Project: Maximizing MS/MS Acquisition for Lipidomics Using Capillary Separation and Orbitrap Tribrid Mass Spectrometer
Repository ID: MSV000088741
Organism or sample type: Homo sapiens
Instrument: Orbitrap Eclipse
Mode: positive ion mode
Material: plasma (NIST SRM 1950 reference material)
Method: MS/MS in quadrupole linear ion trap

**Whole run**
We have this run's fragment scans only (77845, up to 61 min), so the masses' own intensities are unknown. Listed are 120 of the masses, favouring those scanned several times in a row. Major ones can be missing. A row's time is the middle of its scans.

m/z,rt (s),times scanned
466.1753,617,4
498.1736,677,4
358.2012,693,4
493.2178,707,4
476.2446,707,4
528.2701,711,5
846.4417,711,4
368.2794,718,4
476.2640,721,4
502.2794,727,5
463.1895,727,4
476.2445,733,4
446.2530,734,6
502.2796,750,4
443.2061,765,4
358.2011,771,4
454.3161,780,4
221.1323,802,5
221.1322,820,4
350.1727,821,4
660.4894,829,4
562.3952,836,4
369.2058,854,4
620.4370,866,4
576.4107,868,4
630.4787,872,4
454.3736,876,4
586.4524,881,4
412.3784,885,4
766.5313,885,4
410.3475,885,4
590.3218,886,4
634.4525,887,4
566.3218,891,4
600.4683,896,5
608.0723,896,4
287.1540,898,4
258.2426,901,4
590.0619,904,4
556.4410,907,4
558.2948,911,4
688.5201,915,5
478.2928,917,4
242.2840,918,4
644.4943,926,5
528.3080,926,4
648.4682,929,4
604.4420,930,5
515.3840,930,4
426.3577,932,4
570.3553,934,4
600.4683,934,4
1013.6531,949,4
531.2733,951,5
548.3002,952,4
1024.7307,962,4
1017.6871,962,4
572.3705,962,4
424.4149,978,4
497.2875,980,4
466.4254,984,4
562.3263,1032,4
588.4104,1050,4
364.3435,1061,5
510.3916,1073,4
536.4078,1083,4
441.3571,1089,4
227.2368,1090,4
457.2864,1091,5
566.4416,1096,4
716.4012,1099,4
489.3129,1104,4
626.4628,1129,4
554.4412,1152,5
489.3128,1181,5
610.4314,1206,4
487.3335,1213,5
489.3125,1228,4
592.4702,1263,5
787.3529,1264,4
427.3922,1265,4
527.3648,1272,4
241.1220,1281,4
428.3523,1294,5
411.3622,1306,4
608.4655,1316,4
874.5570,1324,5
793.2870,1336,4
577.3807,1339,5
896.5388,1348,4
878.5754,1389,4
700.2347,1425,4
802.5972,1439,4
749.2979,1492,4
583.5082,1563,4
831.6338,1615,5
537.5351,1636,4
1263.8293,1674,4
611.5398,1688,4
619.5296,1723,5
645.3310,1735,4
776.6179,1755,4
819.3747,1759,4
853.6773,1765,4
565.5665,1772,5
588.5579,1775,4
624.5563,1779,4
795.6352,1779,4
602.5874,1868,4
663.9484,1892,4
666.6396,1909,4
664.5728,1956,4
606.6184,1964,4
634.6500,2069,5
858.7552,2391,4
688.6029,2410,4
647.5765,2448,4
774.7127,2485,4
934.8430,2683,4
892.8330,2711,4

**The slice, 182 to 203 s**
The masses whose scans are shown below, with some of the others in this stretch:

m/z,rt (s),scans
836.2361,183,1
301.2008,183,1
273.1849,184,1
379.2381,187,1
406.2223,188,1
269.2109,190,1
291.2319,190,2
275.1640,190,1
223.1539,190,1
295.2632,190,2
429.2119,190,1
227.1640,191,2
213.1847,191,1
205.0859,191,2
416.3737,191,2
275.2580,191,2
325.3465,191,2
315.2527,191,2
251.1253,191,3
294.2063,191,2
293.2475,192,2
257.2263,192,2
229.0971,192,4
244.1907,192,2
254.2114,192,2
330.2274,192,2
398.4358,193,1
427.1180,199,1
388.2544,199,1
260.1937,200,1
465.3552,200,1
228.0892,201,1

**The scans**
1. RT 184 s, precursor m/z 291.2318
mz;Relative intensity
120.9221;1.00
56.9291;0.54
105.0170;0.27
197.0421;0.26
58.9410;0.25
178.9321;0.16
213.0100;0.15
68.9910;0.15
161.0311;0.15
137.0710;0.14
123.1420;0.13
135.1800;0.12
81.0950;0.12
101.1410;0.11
Tentative composition C19H31O2+. Much of the strong signal is not assigned to this ion.

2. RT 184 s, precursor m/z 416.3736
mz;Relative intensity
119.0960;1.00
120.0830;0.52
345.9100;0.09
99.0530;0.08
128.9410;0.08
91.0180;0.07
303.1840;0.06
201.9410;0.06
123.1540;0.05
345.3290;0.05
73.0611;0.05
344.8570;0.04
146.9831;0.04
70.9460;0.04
Tentative composition C24H50NO4+. Much of the strong signal is not assigned to this ion.

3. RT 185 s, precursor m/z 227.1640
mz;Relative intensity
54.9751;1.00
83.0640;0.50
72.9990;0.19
The ion is C13H23O3+. A better scan would help confirm this. Much of the strong signal is not assigned to this ion.

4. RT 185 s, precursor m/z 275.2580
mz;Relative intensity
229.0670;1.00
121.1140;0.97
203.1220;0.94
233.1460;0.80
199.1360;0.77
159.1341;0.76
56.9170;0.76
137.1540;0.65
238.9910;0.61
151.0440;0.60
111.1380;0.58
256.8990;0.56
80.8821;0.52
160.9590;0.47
Unassigned.

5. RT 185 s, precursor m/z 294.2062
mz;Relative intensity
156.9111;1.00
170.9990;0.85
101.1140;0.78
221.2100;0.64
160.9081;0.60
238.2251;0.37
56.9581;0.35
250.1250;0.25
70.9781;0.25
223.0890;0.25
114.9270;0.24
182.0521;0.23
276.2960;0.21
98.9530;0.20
Tentative composition C17H28NO3+. Much of the strong signal is not assigned to this ion.

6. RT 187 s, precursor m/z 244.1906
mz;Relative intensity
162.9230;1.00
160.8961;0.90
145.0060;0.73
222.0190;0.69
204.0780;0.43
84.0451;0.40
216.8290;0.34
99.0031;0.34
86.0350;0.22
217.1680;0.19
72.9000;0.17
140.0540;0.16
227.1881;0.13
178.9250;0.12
Tentative composition C13H26NO3+. Much of the strong signal is not assigned to this ion.

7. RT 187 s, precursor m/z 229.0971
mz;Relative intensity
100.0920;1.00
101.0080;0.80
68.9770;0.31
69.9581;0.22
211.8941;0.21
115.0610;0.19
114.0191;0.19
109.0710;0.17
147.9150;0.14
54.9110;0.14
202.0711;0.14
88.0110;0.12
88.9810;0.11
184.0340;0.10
Tentative composition C13H13N2O2+. A better scan would help confirm this. Much of the strong signal is not assigned to this ion.

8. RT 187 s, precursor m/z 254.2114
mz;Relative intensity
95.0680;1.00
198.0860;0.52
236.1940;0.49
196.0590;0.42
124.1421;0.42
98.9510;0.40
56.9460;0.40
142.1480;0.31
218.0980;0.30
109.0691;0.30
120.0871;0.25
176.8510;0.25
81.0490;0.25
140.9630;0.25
Tentative composition C15H28NO2+.

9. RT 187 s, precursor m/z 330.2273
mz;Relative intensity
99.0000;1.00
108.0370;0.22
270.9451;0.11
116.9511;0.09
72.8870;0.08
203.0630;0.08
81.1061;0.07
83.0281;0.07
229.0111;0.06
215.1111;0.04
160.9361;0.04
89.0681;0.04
Tentative composition C17H32NO5+. Much of the strong signal is not assigned to this ion.

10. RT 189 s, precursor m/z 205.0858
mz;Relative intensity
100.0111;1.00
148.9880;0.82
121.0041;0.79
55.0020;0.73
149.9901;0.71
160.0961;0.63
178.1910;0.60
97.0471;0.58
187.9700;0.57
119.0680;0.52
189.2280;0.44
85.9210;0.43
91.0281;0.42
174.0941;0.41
Tentative composition C12H13O3+. Much of the strong signal is not assigned to this ion.

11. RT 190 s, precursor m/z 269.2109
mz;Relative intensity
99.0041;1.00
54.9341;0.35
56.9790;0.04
The ion is C16H29O3+. A better scan would help confirm this. Much of the strong signal is not assigned to this ion.

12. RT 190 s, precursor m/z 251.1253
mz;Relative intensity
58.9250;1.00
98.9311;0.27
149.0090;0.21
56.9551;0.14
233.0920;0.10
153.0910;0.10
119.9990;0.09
Tentative composition C12H20NaO4+. This ion alone may not settle the call. Much of the strong signal is not assigned to this ion.

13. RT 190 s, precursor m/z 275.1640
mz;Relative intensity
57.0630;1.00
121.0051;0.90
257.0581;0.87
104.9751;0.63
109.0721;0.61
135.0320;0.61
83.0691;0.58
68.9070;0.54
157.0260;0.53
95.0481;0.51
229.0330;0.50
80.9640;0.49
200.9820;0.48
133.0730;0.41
No annotation.

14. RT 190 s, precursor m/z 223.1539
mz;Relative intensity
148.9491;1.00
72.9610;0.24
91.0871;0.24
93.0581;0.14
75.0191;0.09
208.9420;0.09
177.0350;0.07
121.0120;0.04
Tentative composition C10H23O5+. A better scan would help confirm this. Much of the strong signal is not assigned to this ion.

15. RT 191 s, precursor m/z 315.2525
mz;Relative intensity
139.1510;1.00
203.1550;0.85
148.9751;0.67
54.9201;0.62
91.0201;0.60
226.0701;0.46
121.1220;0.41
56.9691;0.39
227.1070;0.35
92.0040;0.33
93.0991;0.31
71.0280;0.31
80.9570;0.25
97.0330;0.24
Tentative composition C18H35O4+. A better scan would help confirm this. Much of the strong signal is not assigned to this ion.

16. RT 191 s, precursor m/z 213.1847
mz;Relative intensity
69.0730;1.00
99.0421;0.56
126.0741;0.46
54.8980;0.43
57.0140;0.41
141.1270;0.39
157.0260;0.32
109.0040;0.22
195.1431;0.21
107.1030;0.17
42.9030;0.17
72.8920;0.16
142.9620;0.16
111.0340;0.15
Tentative composition C13H25O2+. Much of the strong signal is not assigned to this ion.

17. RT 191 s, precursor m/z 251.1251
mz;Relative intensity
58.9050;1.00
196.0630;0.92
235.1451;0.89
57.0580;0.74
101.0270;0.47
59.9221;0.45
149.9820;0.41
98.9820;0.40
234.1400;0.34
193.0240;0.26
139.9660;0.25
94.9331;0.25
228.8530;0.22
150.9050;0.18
Tentative composition C12H20NaO4+. This ion alone may not settle the call. Much of the strong signal is not assigned to this ion.

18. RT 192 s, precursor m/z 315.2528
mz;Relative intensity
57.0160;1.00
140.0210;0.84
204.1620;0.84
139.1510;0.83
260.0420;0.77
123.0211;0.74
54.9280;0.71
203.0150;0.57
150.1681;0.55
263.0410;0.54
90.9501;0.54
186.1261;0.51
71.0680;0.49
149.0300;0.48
Tentative composition C18H35O4+. Much of the strong signal is not assigned to this ion.

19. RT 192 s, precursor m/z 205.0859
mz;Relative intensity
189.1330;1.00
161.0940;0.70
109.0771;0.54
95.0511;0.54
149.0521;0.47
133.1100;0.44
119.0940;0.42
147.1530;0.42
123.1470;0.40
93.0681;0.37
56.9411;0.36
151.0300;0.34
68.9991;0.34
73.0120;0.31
Tentative composition C12H13O3+. A better scan would help confirm this. Much of the strong signal is not assigned to this ion.

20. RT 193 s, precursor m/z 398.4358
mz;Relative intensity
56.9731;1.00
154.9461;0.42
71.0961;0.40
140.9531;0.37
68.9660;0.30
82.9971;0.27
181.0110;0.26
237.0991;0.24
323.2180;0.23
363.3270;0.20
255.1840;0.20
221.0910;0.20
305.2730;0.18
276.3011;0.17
No confident match or formula.

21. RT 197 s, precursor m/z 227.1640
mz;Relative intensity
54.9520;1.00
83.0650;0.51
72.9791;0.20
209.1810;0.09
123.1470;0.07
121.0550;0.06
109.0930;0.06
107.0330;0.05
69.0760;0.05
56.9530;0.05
The ion is C13H23O3+. A better scan would help confirm this. Much of the strong signal is not assigned to this ion.

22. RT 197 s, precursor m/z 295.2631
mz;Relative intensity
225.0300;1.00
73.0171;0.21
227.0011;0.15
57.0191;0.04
Tentative composition C19H35O2+. This ion alone may not settle the call. Much of the strong signal is not assigned to this ion.

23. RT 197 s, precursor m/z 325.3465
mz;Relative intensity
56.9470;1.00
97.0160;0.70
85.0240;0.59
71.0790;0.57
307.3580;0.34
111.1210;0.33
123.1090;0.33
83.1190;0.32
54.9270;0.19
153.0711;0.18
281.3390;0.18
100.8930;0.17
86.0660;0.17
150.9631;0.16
No annotation.

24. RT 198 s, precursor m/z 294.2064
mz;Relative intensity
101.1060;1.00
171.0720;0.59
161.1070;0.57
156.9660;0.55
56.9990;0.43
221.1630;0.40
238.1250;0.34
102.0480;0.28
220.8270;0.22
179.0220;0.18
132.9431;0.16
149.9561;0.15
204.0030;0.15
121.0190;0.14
Tentative composition C17H28NO3+. Much of the strong signal is not assigned to this ion.

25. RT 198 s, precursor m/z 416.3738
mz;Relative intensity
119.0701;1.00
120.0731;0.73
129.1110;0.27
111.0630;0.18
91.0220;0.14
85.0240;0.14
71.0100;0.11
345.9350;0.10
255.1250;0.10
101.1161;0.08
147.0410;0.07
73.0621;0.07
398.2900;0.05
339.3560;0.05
Tentative composition C24H50NO4+. Much of the strong signal is not assigned to this ion.

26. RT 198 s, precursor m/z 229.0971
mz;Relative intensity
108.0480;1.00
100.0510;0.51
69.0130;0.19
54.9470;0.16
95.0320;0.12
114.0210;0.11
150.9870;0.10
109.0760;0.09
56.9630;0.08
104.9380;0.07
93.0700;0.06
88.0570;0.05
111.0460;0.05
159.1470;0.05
C13H13N2O2+; most likely C13H12N2O2 as [M+H]+. No structure assigned.

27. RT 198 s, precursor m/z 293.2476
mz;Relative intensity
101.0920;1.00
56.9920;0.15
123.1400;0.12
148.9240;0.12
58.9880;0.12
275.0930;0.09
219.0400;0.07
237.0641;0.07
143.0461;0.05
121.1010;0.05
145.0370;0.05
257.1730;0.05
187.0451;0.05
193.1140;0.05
Tentative composition C19H33O2+. Much of the strong signal is not assigned to this ion.

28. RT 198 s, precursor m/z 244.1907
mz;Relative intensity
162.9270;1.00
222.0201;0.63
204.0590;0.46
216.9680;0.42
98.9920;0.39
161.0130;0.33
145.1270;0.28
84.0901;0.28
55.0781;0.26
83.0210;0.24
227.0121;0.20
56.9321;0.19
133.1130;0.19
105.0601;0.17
Tentative composition C13H26NO3+. Much of the strong signal is not assigned to this ion.

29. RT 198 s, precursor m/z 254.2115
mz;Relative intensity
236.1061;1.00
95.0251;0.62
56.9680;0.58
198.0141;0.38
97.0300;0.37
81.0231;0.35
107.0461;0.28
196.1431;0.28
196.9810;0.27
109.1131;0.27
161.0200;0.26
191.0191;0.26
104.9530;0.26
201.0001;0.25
Tentative composition C15H28NO2+.

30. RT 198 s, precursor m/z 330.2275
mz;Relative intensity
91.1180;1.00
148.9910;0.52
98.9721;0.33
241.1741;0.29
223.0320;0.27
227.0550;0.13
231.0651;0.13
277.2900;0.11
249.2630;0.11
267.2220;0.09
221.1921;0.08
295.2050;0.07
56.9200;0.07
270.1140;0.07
Tentative composition C17H32NO5+. Much of the strong signal is not assigned to this ion.

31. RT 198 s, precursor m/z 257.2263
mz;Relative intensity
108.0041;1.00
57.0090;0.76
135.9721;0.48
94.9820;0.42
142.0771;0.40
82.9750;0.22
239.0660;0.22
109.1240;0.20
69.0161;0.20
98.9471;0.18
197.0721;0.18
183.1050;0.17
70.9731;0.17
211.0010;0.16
Unassigned.

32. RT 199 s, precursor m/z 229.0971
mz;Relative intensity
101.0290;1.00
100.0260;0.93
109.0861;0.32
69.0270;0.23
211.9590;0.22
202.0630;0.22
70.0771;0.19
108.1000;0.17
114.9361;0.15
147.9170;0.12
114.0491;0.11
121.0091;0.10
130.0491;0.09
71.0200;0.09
Tentative composition C13H13N2O2+. Much of the strong signal is not assigned to this ion.

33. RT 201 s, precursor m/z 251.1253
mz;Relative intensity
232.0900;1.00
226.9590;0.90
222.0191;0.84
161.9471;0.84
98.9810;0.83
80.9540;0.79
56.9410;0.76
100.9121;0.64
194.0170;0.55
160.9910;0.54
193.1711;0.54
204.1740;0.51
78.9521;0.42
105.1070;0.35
Tentative composition C12H20NaO4+. Much of the strong signal is not assigned to this ion.

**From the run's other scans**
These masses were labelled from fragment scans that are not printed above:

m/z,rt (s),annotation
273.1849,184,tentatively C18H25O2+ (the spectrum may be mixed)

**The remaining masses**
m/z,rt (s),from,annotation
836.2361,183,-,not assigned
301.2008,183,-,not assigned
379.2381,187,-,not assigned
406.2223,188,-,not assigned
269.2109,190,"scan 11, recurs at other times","probably C16H29O3+ (the spectrum may be mixed) (perhaps background, or a peak's tail)"
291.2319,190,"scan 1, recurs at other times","tentatively C19H31O2+ (the spectrum may be mixed) (perhaps background, or a peak's tail)"
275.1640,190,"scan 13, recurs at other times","not assigned (perhaps background, or a peak's tail)"
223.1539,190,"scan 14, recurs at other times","tentatively C10H23O5+ (the spectrum may be mixed) (perhaps background, or a peak's tail)"
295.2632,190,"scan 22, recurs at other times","tentatively C19H35O2+ (the spectrum may be mixed) (perhaps background, or a peak's tail)"
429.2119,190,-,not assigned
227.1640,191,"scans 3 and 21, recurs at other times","probably C13H23O3+ (the spectrum may be mixed) (perhaps background, or a peak's tail)"
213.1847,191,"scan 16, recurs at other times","tentatively C13H25O2+ (the spectrum may be mixed) (perhaps background, or a peak's tail)"
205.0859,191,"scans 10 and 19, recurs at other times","tentatively C12H13O3+ (the spectrum may be mixed) (perhaps background, or a peak's tail)"
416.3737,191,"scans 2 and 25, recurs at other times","tentatively C24H50NO4+ (the spectrum may be mixed) (perhaps background, or a peak's tail)"
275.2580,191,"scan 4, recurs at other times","not assigned (perhaps background, or a peak's tail)"
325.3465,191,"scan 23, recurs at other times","not assigned (perhaps background, or a peak's tail)"
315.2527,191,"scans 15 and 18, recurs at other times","tentatively C18H35O4+ (the spectrum may be mixed) (perhaps background, or a peak's tail)"
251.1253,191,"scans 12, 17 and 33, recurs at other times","tentatively C12H20NaO4+ (the spectrum may be mixed) (perhaps background, or a peak's tail)"
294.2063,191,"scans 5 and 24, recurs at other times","tentatively C17H28NO3+ (the spectrum may be mixed) (perhaps background, or a peak's tail)"
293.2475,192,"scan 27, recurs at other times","tentatively C19H33O2+ (the spectrum may be mixed) (perhaps background, or a peak's tail)"
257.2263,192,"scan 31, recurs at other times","not assigned (perhaps background, or a peak's tail)"
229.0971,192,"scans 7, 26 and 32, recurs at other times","probably C13H12N2O2 [M+H]+ (perhaps background, or a peak's tail)"
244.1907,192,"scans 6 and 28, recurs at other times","tentatively C13H26NO3+ (the spectrum may be mixed) (perhaps background, or a peak's tail)"
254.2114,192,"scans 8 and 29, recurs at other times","tentatively C15H28NO2+ (perhaps background, or a peak's tail)"
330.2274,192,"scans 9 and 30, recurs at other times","tentatively C17H32NO5+ (the spectrum may be mixed) (perhaps background, or a peak's tail)"
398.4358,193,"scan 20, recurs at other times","not assigned (perhaps background, or a peak's tail)"
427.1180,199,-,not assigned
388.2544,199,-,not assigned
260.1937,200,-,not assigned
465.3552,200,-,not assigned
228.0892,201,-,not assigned